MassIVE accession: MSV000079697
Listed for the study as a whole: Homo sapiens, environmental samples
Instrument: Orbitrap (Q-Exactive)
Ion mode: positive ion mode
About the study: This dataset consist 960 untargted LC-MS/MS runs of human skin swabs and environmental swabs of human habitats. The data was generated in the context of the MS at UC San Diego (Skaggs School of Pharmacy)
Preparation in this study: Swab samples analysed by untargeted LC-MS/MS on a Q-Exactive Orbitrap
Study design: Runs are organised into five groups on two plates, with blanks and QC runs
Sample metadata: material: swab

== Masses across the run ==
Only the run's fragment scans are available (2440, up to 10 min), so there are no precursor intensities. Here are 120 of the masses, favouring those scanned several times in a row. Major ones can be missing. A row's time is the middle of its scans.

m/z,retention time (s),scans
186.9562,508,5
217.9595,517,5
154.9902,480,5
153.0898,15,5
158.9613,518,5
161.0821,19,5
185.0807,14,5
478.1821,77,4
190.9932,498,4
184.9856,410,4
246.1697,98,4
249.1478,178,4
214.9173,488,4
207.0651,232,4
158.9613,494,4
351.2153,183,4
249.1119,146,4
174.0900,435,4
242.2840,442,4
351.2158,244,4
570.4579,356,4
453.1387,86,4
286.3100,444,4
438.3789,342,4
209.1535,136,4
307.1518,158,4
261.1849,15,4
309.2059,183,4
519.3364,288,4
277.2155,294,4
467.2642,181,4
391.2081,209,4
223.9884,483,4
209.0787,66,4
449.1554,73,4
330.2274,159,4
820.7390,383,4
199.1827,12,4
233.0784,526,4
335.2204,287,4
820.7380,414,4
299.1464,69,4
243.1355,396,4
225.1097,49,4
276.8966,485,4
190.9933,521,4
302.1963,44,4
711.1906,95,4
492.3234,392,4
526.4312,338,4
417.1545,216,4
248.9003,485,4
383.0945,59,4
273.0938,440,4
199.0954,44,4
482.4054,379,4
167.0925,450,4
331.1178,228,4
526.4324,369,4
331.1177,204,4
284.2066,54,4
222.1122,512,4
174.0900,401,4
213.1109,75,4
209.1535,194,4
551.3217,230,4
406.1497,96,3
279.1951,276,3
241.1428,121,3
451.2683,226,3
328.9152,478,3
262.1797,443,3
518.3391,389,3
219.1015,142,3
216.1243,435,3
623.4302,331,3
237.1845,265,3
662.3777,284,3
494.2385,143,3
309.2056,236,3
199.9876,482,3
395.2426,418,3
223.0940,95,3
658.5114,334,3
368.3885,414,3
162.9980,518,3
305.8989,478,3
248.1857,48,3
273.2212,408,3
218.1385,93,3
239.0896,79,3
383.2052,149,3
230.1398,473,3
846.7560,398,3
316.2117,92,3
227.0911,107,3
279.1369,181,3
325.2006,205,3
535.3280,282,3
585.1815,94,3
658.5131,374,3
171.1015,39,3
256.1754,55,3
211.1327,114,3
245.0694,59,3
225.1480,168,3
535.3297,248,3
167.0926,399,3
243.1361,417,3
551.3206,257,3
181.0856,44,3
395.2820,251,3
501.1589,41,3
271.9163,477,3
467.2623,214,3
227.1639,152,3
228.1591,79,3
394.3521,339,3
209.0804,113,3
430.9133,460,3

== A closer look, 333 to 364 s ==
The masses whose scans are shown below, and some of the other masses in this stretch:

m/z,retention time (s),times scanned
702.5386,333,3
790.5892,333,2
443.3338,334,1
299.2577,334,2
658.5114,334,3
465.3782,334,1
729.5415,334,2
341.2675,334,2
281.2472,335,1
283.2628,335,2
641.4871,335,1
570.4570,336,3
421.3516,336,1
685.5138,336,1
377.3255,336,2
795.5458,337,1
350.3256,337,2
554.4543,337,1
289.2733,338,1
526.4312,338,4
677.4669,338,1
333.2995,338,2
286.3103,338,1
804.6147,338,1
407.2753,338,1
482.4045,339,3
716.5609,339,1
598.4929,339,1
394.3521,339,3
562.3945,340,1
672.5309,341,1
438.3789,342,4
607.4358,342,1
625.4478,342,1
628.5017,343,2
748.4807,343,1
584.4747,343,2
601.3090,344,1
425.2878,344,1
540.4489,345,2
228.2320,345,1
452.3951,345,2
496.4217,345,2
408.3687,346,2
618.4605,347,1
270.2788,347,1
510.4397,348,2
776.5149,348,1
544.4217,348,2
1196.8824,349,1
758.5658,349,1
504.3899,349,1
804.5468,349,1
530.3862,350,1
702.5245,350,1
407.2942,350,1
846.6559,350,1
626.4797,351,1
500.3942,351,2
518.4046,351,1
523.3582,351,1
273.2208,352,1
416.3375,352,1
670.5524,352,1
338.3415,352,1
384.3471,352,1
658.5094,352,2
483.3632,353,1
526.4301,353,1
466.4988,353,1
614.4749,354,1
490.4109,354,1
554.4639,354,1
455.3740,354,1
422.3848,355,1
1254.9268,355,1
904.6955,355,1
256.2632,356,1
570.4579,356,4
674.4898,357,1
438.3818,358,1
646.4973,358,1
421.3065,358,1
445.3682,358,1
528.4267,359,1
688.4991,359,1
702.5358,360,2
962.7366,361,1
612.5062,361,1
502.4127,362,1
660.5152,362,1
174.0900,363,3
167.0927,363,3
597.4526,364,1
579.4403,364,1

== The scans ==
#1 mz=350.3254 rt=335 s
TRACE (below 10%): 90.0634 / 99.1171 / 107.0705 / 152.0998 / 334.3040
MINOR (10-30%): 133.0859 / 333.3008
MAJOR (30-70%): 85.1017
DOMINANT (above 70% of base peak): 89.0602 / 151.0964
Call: [M+NH4]+ of C19H40O4; a weak lead is 2-[2-(2-tridecoxyethoxy)ethoxy]ethanol, CCCCCCCCCCCCCOCCOCCOCCO or something close to it. Confidence 0.56. Class: Organooxygen compounds.
Annotated peaks:
- 333.3008: C19H41O4+
- 151.0964: C6H15O4+
- 107.0705: C4H11O3+
- 99.1171: C7H15+
- 85.1017: C6H13+

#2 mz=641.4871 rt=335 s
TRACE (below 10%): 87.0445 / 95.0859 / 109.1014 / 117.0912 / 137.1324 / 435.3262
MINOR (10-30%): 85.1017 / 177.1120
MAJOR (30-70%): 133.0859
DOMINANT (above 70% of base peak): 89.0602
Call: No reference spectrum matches. Formula: undetermined. By mass alone: 137.1324 C10H17+, 117.0912 C6H13O2+, 109.1014 C8H13+, 95.0859 C7H11+, 89.0602 C4H9O2+, 87.0445 C4H7O2+, 85.1017 C6H13+.

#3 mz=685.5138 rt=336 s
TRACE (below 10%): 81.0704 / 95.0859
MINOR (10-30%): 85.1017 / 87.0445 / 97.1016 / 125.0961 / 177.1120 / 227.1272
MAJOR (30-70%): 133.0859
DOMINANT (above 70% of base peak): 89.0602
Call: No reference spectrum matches. Formula: undetermined. By mass alone: 97.1016 C7H13+, 95.0859 C7H11+, 89.0602 C4H9O2+, 87.0445 C4H7O2+, 85.1017 C6H13+, 81.0704 C6H9+.

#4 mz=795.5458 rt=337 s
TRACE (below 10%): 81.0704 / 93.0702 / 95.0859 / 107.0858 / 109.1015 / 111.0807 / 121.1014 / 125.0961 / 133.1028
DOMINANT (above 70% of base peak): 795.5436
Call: [M+Na]+ of C39H80O14; a weak lead is CCCCCCCCCCCCCOCCOCCOCCOCCOCCOCCOCCOCCOCCOCCOCCOCCOCCO or something close to it. Another ion of the same compound would help confirm this. Confidence 0.50.
Annotated peaks:
- 795.5436: C39H80NaO14+ precursor
- 111.0807: C7H11O+
- 109.1015: C8H13+
- 107.0858: C8H11+
- 95.0859: C7H11+
- 93.0702: C7H9+
- 81.0704: C6H9+

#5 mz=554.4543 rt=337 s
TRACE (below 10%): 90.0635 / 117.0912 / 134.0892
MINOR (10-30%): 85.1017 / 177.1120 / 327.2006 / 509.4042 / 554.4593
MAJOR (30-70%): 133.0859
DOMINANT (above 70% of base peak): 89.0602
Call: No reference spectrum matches. Formula: undetermined. By mass alone: 117.0912 C6H13O2+, 89.0602 C4H9O2+, 85.1017 C6H13+.

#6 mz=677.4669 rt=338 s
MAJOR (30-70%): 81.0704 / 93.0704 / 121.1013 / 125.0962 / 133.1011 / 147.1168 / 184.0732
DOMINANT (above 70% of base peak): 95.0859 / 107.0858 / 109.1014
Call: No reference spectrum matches. Candidate ion formulas, none certain: C45H61N2O3+ 0.12. By mass alone: 147.1168 C11H15+, 109.1014 C8H13+, 107.0858 C8H11+, 95.0859 C7H11+, 93.0704 C7H9+, 81.0704 C6H9+.

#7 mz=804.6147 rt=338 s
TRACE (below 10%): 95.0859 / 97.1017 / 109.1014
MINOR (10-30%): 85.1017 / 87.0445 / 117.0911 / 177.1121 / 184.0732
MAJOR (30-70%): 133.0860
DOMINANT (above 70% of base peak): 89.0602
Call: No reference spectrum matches. Formula: undetermined. By mass alone: 117.0911 C6H13O2+, 109.1014 C8H13+, 97.1017 C7H13+, 95.0859 C7H11+, 89.0602 C4H9O2+, 87.0445 C4H7O2+, 85.1017 C6H13+.

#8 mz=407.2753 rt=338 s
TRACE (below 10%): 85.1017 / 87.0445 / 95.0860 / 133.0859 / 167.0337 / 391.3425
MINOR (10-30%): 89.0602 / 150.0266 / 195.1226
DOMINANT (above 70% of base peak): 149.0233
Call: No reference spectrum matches. Formula: undetermined. By mass alone: 95.0860 C7H11+, 89.0602 C4H9O2+, 87.0445 C4H7O2+, 85.1017 C6H13+.

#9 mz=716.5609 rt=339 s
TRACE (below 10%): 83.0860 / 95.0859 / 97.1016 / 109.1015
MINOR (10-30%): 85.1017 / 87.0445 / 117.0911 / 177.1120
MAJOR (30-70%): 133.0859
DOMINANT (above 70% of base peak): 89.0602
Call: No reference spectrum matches. Formula: undetermined. By mass alone: 117.0911 C6H13O2+, 109.1015 C8H13+, 97.1016 C7H13+, 95.0859 C7H11+, 89.0602 C4H9O2+, 87.0445 C4H7O2+, 85.1017 C6H13+, 83.0860 C6H11+.

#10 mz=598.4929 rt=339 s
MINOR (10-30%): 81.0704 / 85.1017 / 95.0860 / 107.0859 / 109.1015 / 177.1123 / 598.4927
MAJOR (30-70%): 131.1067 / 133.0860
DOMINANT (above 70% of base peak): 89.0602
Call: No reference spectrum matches. Formula: undetermined. By mass alone: 131.1067 C7H15O2+, 109.1015 C8H13+, 107.0859 C8H11+, 95.0860 C7H11+, 89.0602 C4H9O2+, 85.1017 C6H13+, 81.0704 C6H9+.

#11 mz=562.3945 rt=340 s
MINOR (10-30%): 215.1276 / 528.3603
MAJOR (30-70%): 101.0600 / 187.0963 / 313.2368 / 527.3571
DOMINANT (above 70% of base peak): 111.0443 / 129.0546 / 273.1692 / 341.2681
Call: C29H56NO9+; most likely C29H52O9 as [M+NH4]+. No structure assigned. This scan alone may not settle the call. Confidence 0.89.
Annotated peaks:
- 527.3571: C29H51O8+
- 341.2681: C20H37O4+
- 313.2368: C18H33O4+
- 273.1692: C14H25O5+
- 215.1276: C11H19O4+
- 187.0963: C9H15O4+
- 129.0546: C6H9O3+
- 111.0443: C6H7O2+
- 101.0600: C5H9O2+

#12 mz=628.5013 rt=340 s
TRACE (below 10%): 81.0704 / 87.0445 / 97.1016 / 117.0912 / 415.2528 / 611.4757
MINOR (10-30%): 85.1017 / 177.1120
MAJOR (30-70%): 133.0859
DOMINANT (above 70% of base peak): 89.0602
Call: [M+NH4]+ of C32H66O10; a weak lead is CCCCCCCCCCCCCCOCCOCCOCCOCCOCCOCCOCCOCCOCCO or something close to it. Confidence 0.51. Class: Organooxygen compounds.
Annotated peaks:
- 611.4757: C32H67O10+
- 415.2528: C18H39O10+
- 177.1120: C8H17O4+
- 117.0912: C6H13O2+
- 97.1016: C7H13+
- 89.0602: C4H9O2+
- 87.0445: C4H7O2+
- 85.1017: C6H13+
- 81.0704: C6H9+

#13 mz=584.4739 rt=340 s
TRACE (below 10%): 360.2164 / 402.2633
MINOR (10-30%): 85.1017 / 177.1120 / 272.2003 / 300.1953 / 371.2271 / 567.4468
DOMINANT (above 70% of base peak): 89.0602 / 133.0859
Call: [M+NH4]+ of C30H62O9; a weak lead is CCCCCCCCCCCCCCOCCOCCOCCOCCOCCOCCOCCOCCO or something close to it. Confidence 0.62. Class: Organooxygen compounds.
Annotated peaks:
- 567.4468: C30H63O9+
- 371.2271: C16H35O9+
- 272.2003: C18H26NO+
- 177.1120: C8H17O4+
- 89.0602: C4H9O2+
- 85.1017: C6H13+

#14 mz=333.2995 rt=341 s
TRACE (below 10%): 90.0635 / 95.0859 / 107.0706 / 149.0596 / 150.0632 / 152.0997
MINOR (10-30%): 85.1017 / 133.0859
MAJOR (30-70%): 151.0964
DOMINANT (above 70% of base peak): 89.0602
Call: Appears at about the same time as scan 1, and together they fit one molecule, C19H40O4, as [M+NH4]+ there and [M+H]+ here. [M+H]+ of C19H40O4; a weak lead is 2-[2-(2-tridecoxyethoxy)ethoxy]ethanol, CCCCCCCCCCCCCOCCOCCOCCO or something close to it. Confidence 0.62. Class: Organooxygen compounds.
Annotated peaks:
- 151.0964: C6H15O4+
- 107.0706: C4H11O3+
- 85.1017: C6H13+

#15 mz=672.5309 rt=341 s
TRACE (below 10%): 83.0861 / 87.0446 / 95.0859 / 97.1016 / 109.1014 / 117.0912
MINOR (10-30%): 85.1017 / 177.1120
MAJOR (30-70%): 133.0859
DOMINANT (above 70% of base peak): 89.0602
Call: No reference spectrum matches. Formula: undetermined. By mass alone: 117.0912 C6H13O2+, 109.1014 C8H13+, 97.1016 C7H13+, 95.0859 C7H11+, 89.0602 C4H9O2+, 87.0446 C4H7O2+, 85.1017 C6H13+, 83.0861 C6H11+.

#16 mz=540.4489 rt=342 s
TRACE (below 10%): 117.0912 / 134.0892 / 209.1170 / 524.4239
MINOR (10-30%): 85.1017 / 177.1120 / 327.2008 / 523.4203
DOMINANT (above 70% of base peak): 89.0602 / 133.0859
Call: [M+NH4]+ of C28H58O8; a weak lead is CCCCCCCCCCCCCCOCCOCCOCCOCCOCCOCCOCCO or something close to it. Confidence 0.52. Class: Organooxygen compounds.
Annotated peaks:
- 523.4203: C28H59O8+
- 327.2008: C14H31O8+
- 209.1170: C12H17O3+
- 117.0912: C6H13O2+
- 85.1017: C6H13+

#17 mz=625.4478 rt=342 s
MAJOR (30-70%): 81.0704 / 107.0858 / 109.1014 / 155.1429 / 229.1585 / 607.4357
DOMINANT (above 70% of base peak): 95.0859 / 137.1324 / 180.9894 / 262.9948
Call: Best ion formula, uncertain: C39H61O6+. This scan alone may not settle the call. Confidence 0.74.
Annotated peaks:
- 607.4357: C39H59O5+
- 229.1585: C16H21O+
- 155.1429: C10H19O+
- 137.1324: C10H17+
- 109.1014: C8H13+
- 107.0858: C8H11+
- 95.0859: C7H11+
- 81.0704: C6H9+

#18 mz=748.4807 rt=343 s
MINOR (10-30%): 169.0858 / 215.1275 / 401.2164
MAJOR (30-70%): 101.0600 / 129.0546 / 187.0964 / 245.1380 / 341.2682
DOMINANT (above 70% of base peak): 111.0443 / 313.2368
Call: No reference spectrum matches. Candidate ion formulas, none certain: C38H70NO13+ 0.13. By mass alone: 129.0546 C6H9O3+, 111.0443 C6H7O2+, 101.0600 C5H9O2+.

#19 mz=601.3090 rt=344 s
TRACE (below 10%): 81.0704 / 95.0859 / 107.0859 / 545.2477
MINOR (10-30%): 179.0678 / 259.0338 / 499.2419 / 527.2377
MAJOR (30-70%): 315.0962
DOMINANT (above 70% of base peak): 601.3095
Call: C28H51NaO10P+; most likely C28H51O10P as [M+Na]+. No structure assigned. This scan alone may not settle the call. Confidence 0.74.
Annotated peaks:
- 601.3095: C28H51NaO10P+ precursor
- 545.2477: C24H43NaO10P+
- 527.2377: C24H41NaO9P+
- 499.2419: C23H41NaO8P+
- 315.0962: C12H21NaO6P+
- 259.0338: C8H13NaO6P+
- 179.0678: C8H12NaO3+
- 107.0859: C8H11+
- 95.0859: C7H11+
- 81.0704: C6H9+

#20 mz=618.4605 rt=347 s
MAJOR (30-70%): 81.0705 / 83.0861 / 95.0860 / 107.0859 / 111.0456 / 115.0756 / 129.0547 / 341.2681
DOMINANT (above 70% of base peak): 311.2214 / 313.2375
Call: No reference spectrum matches. Formula: undetermined. By mass alone: 129.0547 C6H9O3+, 115.0756 C6H11O2+, 107.0859 C8H11+, 95.0860 C7H11+, 83.0861 C6H11+, 81.0705 C6H9+.

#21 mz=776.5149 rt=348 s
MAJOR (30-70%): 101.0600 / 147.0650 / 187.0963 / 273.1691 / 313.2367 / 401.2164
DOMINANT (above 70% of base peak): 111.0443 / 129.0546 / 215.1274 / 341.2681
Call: Best ion formula, uncertain: C40H74NO13+. Confidence 0.81.
Annotated peaks:
- 401.2164: C20H33O8+
- 341.2681: C20H37O4+
- 313.2367: C18H33O4+
- 273.1691: C14H25O5+
- 215.1274: C11H19O4+
- 187.0963: C9H15O4+
- 147.0650: C6H11O4+
- 129.0546: C6H9O3+
- 111.0443: C6H7O2+
- 101.0600: C5H9O2+

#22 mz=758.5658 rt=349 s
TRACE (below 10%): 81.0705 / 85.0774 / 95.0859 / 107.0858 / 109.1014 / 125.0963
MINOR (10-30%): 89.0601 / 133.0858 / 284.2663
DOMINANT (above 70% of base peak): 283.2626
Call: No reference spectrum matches. Formula: undetermined. By mass alone: 109.1014 C8H13+, 107.0858 C8H11+, 95.0859 C7H11+, 89.0601 C4H9O2+, 81.0705 C6H9+.

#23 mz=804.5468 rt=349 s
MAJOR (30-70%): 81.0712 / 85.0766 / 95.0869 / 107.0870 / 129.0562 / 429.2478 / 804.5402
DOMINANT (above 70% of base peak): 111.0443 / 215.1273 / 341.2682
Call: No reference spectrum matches. Formula: undetermined. By mass alone: 111.0443 C6H7O2+, 85.0766 C4H9N2+.

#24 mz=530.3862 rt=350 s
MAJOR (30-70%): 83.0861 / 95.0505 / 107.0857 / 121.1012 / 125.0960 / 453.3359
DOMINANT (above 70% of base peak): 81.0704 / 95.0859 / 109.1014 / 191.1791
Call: Best ion formula, uncertain: C32H52NO5+. This scan alone may not settle the call. Confidence 0.83.
Annotated peaks:
- 453.3359: C30H45O3+
- 191.1791: C14H23+
- 109.1014: C8H13+
- 107.0857: C8H11+
- 95.0859: C7H11+
- 83.0861: C6H11+
- 81.0704: C6H9+

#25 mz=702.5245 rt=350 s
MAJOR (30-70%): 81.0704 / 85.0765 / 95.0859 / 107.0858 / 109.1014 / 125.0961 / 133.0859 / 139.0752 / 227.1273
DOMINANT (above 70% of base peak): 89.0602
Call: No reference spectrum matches. Formula: undetermined. By mass alone: 109.1014 C8H13+, 107.0858 C8H11+, 95.0859 C7H11+, 89.0602 C4H9O2+, 85.0765 C4H9N2+, 81.0704 C6H9+.

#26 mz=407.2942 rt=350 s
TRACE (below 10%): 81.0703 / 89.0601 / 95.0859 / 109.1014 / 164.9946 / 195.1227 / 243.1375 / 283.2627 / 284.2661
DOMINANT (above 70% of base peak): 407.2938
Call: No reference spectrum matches. Formula: undetermined. By mass alone: 109.1014 C8H13+, 95.0859 C7H11+, 89.0601 C4H9O2+, 81.0703 C6H9+.

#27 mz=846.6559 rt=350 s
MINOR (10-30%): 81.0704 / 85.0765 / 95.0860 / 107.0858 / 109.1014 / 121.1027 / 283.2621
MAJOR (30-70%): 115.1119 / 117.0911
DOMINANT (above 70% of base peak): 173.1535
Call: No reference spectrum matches. Formula: undetermined. By mass alone: 173.1535 C10H21O2+, 117.0911 C6H13O2+, 115.1119 C7H15O+, 109.1014 C8H13+, 107.0858 C8H11+, 95.0860 C7H11+, 85.0765 C4H9N2+, 81.0704 C6H9+.

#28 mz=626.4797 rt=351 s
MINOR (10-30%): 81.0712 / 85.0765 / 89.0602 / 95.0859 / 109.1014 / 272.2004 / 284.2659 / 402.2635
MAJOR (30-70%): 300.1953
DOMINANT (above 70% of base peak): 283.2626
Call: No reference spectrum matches. Formula: undetermined. By mass alone: 109.1014 C8H13+, 95.0859 C7H11+, 89.0602 C4H9O2+, 85.0765 C4H9N2+.

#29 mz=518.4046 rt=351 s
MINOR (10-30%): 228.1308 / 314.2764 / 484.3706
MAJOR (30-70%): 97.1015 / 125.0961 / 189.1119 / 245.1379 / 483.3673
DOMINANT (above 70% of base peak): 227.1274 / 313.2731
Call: Best ion formula, uncertain: C28H56NO7+.
Annotated peaks:
- 483.3673: C28H51O6+
- 313.2731: C19H37O3+
- 245.1379: C12H21O5+
- 227.1274: C12H19O4+
- 189.1119: C9H17O4+
- 97.1015: C7H13+

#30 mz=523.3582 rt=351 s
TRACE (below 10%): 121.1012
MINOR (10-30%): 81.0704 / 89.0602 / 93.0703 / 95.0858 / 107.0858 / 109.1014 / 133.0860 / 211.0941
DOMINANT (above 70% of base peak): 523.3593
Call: Best ion formula, uncertain: C28H52NaO7+.
Annotated peaks:
- 523.3593: C28H52NaO7+ precursor
- 211.0941: C9H16NaO4+
- 109.1014: C8H13+
- 107.0858: C8H11+
- 95.0858: C7H11+
- 93.0703: C7H9+
- 81.0704: C6H9+

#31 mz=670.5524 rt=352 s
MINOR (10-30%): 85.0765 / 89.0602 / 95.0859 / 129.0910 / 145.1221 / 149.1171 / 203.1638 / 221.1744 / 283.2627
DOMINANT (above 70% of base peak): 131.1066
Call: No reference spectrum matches. Formula: undetermined. By mass alone: 149.1171 C7H17O3+, 145.1221 C8H17O2+, 131.1066 C7H15O2+, 129.0910 C7H13O2+, 95.0859 C7H11+, 89.0602 C4H9O2+, 85.0765 C4H9N2+.

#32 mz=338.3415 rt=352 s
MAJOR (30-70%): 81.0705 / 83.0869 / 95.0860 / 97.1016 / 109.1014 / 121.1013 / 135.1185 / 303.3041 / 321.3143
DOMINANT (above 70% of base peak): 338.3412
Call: Ion formula C22H44NO+; adduct and structure open. Confidence 1.00. Class: Fatty Acyls.
Annotated peaks:
- 338.3412: C22H44NO+ precursor
- 321.3143: C22H41O+
- 303.3041: C22H39+
- 109.1014: C8H13+
- 97.1016: C7H13+
- 95.0860: C7H11+
- 81.0705: C6H9+

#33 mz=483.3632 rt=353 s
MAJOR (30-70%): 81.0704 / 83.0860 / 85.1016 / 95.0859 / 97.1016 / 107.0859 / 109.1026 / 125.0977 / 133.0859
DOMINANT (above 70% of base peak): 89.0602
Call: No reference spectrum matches. Formula: undetermined. By mass alone: 107.0859 C8H11+, 97.1016 C7H13+, 95.0859 C7H11+, 89.0602 C4H9O2+, 85.1016 C6H13+, 83.0860 C6H11+, 81.0704 C6H9+.

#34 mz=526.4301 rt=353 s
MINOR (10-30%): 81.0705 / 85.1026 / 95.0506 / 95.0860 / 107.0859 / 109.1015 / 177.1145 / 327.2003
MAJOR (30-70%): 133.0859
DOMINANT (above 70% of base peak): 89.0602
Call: C27H60NO8+; most likely C27H56O8 as [M+NH4]+. No structure assigned. Confidence 0.90. Class: Organooxygen compounds. This scan alone may not settle the call.
Ranked candidates for C27H56O8 [M+NH4]+:
- 0.15 CCCCCCCCCCCCCOCCOCCOCCOCCOCCOCCOCCO
- 0.08 CCCCCCCCCCCC(C)OCCOCCOCCOCCOCCOCCOCCO (in silico)
- 0.77 none of these
Annotated peaks:
- 327.2003: C14H31O8+
- 109.1015: C8H13+
- 107.0859: C8H11+
- 95.0860: C7H11+
- 81.0705: C6H9+

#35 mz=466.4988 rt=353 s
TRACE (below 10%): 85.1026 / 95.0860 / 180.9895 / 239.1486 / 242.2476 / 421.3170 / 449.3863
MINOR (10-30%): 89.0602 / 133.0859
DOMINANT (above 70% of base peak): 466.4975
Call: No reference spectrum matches. Formula: undetermined. By mass alone: 95.0860 C7H11+, 89.0602 C4H9O2+.

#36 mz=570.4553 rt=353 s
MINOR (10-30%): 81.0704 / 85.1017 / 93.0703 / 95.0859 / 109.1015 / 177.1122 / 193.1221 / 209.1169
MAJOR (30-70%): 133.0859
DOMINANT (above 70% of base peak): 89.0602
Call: Best ion formula, uncertain: C29H64NO9+. This scan alone may not settle the call. Confidence 0.65.
Annotated peaks:
- 209.1169: C12H17O3+
- 193.1221: C12H17O2+
- 177.1122: C8H17O4+
- 109.1015: C8H13+
- 95.0859: C7H11+
- 93.0703: C7H9+
- 89.0602: C4H9O2+
- 85.1017: C6H13+
- 81.0704: C6H9+

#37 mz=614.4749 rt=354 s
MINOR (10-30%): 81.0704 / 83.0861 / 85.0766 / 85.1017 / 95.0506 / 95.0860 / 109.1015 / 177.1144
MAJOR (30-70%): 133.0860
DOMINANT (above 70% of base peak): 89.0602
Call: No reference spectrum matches. Formula: undetermined. By mass alone: 109.1015 C8H13+, 95.0860 C7H11+, 89.0602 C4H9O2+, 85.1017 C6H13+, 85.0766 C4H9N2+, 83.0861 C6H11+, 81.0704 C6H9+.

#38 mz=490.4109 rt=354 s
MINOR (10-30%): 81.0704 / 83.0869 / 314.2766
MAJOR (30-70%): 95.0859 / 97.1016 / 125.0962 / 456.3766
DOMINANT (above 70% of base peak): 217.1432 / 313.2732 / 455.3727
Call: Best ion formula, uncertain: C27H56NO6+.
Annotated peaks:
- 455.3727: C27H51O5+
- 313.2732: C19H37O3+
- 217.1432: C11H21O4+
- 97.1016: C7H13+
- 95.0859: C7H11+
- 81.0704: C6H9+

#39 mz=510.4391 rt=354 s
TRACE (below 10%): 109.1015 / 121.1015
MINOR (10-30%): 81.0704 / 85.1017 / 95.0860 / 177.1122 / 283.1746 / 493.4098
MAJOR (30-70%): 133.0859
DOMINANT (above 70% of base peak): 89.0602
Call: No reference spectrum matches. Formula: undetermined. By mass alone: 109.1015 C8H13+, 95.0860 C7H11+, 89.0602 C4H9O2+, 85.1017 C6H13+, 81.0704 C6H9+.

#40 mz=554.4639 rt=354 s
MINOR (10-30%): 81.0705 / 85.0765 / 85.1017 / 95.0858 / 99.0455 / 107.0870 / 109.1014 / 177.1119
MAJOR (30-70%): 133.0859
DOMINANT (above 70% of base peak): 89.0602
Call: C29H64NO8+; most likely C29H60O8 as [M+NH4]+. No structure assigned. Confidence 0.86. Class: Organooxygen compounds. This scan alone may not settle the call.
Annotated peaks:
- 109.1014: C8H13+
- 95.0858: C7H11+
- 85.1017: C6H13+
- 81.0705: C6H9+

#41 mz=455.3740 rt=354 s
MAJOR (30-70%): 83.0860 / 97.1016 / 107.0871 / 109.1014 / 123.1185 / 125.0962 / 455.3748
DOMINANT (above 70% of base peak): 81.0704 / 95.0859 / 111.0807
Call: Best ion formula, uncertain: C27H51O5+. Another ion of the same compound would help confirm this. Confidence 0.54.
Annotated peaks:
- 455.3748: C27H51O5+ precursor
- 111.0807: C7H11O+
- 109.1014: C8H13+
- 97.1016: C7H13+
- 95.0859: C7H11+
- 83.0860: C6H11+
- 81.0704: C6H9+

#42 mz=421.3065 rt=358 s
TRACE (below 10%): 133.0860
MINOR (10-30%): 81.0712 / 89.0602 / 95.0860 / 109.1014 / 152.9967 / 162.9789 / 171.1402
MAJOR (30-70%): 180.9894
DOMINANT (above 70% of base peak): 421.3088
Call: Ion formula C27H42NaO2+; adduct and structure open. Another ion of the same compound would help confirm this.

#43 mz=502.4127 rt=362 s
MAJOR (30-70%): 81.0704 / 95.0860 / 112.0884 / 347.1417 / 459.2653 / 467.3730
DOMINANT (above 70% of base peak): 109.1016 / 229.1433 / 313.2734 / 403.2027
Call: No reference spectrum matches. Formula: undetermined. By mass alone: 109.1016 C8H13+, 95.0860 C7H11+, 81.0704 C6H9+.

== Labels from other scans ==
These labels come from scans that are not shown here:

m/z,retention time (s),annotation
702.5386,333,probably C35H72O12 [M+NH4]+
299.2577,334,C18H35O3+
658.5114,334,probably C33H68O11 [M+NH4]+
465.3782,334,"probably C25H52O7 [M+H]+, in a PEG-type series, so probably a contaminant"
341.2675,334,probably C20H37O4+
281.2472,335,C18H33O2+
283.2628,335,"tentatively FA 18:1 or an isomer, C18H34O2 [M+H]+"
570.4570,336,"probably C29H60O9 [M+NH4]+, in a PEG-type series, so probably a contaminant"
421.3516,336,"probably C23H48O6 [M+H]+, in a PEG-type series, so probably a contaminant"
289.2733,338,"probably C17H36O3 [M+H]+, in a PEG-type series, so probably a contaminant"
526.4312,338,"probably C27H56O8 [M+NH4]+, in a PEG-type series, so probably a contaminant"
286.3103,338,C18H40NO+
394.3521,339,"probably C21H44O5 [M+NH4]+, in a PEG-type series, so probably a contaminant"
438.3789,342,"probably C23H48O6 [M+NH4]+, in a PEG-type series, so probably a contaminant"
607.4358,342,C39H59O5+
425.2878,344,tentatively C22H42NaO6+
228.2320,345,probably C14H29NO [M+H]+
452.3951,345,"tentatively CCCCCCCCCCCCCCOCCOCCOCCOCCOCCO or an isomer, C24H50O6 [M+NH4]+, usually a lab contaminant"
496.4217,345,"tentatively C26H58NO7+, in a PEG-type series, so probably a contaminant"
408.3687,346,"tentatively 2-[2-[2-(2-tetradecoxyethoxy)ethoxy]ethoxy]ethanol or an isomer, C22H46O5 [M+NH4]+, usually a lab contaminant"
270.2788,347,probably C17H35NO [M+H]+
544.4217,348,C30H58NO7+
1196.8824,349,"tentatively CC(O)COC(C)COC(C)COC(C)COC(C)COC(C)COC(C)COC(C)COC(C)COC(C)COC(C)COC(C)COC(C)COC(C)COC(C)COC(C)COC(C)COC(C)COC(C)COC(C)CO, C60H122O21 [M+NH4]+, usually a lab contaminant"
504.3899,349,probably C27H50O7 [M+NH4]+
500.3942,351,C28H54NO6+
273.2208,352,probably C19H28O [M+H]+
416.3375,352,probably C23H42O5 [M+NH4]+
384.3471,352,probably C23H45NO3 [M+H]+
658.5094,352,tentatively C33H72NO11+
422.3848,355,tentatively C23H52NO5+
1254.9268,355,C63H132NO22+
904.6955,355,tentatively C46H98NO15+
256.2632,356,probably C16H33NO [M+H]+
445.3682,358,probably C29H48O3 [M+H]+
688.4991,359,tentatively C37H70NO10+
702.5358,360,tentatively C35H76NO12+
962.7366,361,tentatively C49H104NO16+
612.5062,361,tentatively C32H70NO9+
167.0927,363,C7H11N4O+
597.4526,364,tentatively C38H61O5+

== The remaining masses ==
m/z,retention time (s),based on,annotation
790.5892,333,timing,"probably [M+NH4]+ of the molecule that gives 795.5458 (C39H80O14), usually a lab contaminant"
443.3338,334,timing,"probably [M+Na]+ of the molecule that gives 421.3516 (C23H48O6), in a PEG-type series, so probably a contaminant"
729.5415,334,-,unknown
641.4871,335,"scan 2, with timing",probably [M+H]+ of the molecule that gives 658.5114 (C33H68O11)
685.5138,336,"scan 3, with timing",probably [M+H]+ of the molecule that gives 702.5386 (C35H72O12)
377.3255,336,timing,"probably [M+H]+ of the molecule that gives 394.3521 (C21H44O5), in a PEG-type series, so probably a contaminant"
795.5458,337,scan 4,"tentatively CCCCCCCCCCCCCOCCOCCOCCOCCOCCOCCOCCOCCOCCOCCOCCOCCOCCO or an isomer, C39H80O14 [M+Na]+, usually a lab contaminant"
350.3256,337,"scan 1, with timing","probably [M+NH4]+ of the molecule that gives 333.2995 (tentatively 2-[2-(2-tridecoxyethoxy)ethoxy]ethanol or an isomer), usually a lab contaminant"
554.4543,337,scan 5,unknown
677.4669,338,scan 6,unknown
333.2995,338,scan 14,"tentatively 2-[2-(2-tridecoxyethoxy)ethoxy]ethanol or an isomer, C19H40O4 [M+H]+, usually a lab contaminant"
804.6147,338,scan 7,unknown
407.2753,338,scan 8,unknown
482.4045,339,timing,"probably [M+NH4]+ of the molecule that gives 465.3782 (C25H52O7), in a PEG-type series, so probably a contaminant"
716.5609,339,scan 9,unknown
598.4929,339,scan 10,unknown
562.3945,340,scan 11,probably C29H52O9 [M+NH4]+
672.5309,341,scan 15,unknown
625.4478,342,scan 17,tentatively C39H61O6+
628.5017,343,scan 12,"tentatively CCCCCCCCCCCCCCOCCOCCOCCOCCOCCOCCOCCOCCOCCO or an isomer, C32H66O10 [M+NH4]+, usually a lab contaminant"
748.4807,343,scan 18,unknown
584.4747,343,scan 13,"tentatively CCCCCCCCCCCCCCOCCOCCOCCOCCOCCOCCOCCOCCO or an isomer, C30H62O9 [M+NH4]+, usually a lab contaminant"
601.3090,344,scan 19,probably C28H51O10P [M+Na]+
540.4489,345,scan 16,"tentatively CCCCCCCCCCCCCCOCCOCCOCCOCCOCCOCCOCCO or an isomer, C28H58O8 [M+NH4]+, usually a lab contaminant"
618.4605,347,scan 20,unknown
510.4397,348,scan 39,unknown
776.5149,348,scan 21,tentatively C40H74NO13+
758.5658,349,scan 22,unknown
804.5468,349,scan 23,unknown
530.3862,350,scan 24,tentatively C32H52NO5+
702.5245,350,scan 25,unknown
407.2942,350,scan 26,unknown
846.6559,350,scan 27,unknown
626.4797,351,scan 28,unknown
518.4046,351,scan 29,tentatively C28H56NO7+
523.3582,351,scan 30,tentatively C28H52NaO7+
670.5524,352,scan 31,unknown
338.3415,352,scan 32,C22H44NO+
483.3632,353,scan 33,unknown
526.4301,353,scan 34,"probably C27H56O8 [M+NH4]+, in a PEG-type series, so probably a contaminant"
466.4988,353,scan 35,unknown
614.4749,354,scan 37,unknown
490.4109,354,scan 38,tentatively C27H56NO6+
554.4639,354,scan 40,probably C29H60O8 [M+NH4]+
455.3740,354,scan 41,tentatively C27H51O5+
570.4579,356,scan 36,"tentatively C29H64NO9+, in a PEG-type series, so probably a contaminant"
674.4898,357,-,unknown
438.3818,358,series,"probably an ethoxylated polymer, one of a series with steps of C2H4O"
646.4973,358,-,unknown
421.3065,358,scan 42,probably C27H42NaO2+
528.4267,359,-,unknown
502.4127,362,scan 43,unknown
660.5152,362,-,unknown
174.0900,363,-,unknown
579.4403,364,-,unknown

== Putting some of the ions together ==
- At 333 s, 2 masses probably come from one molecule, C35H72O12: 702.5386 [M+NH4]+ and 685.5138 [M+H]+.
- At 334 s, 2 masses probably come from one molecule, C33H68O11: 658.5114 [M+NH4]+ and 641.4871 [M+H]+.
- At 334 s, 2 masses probably come from one molecule, C25H52O7, in a PEG-type series, so probably a contaminant: 465.3782 [M+H]+ and 482.4045 [M+NH4]+.
- At 336 s, 2 masses probably come from one molecule, C23H48O6, in a PEG-type series, so probably a contaminant: 421.3516 [M+H]+ and 443.3338 [M+Na]+.
- At 337 s, 2 masses probably come from one molecule, tentatively CCCCCCCCCCCCCOCCOCCOCCOCCOCCOCCOCCOCCOCCOCCOCCOCCOCCO or an isomer (C39H80O14), usually a lab contaminant: 795.5458 [M+Na]+ and 790.5892 [M+NH4]+.
- At 338 s, 2 masses probably come from one molecule, tentatively 2-[2-(2-tridecoxyethoxy)ethoxy]ethanol or an isomer (C19H40O4), usually a lab contaminant: 333.2995 [M+H]+ and 350.3256 [M+NH4]+.
- At 339 s, 2 masses probably come from one molecule, C21H44O5, in a PEG-type series, so probably a contaminant: 394.3521 [M+NH4]+ and 377.3255 [M+H]+.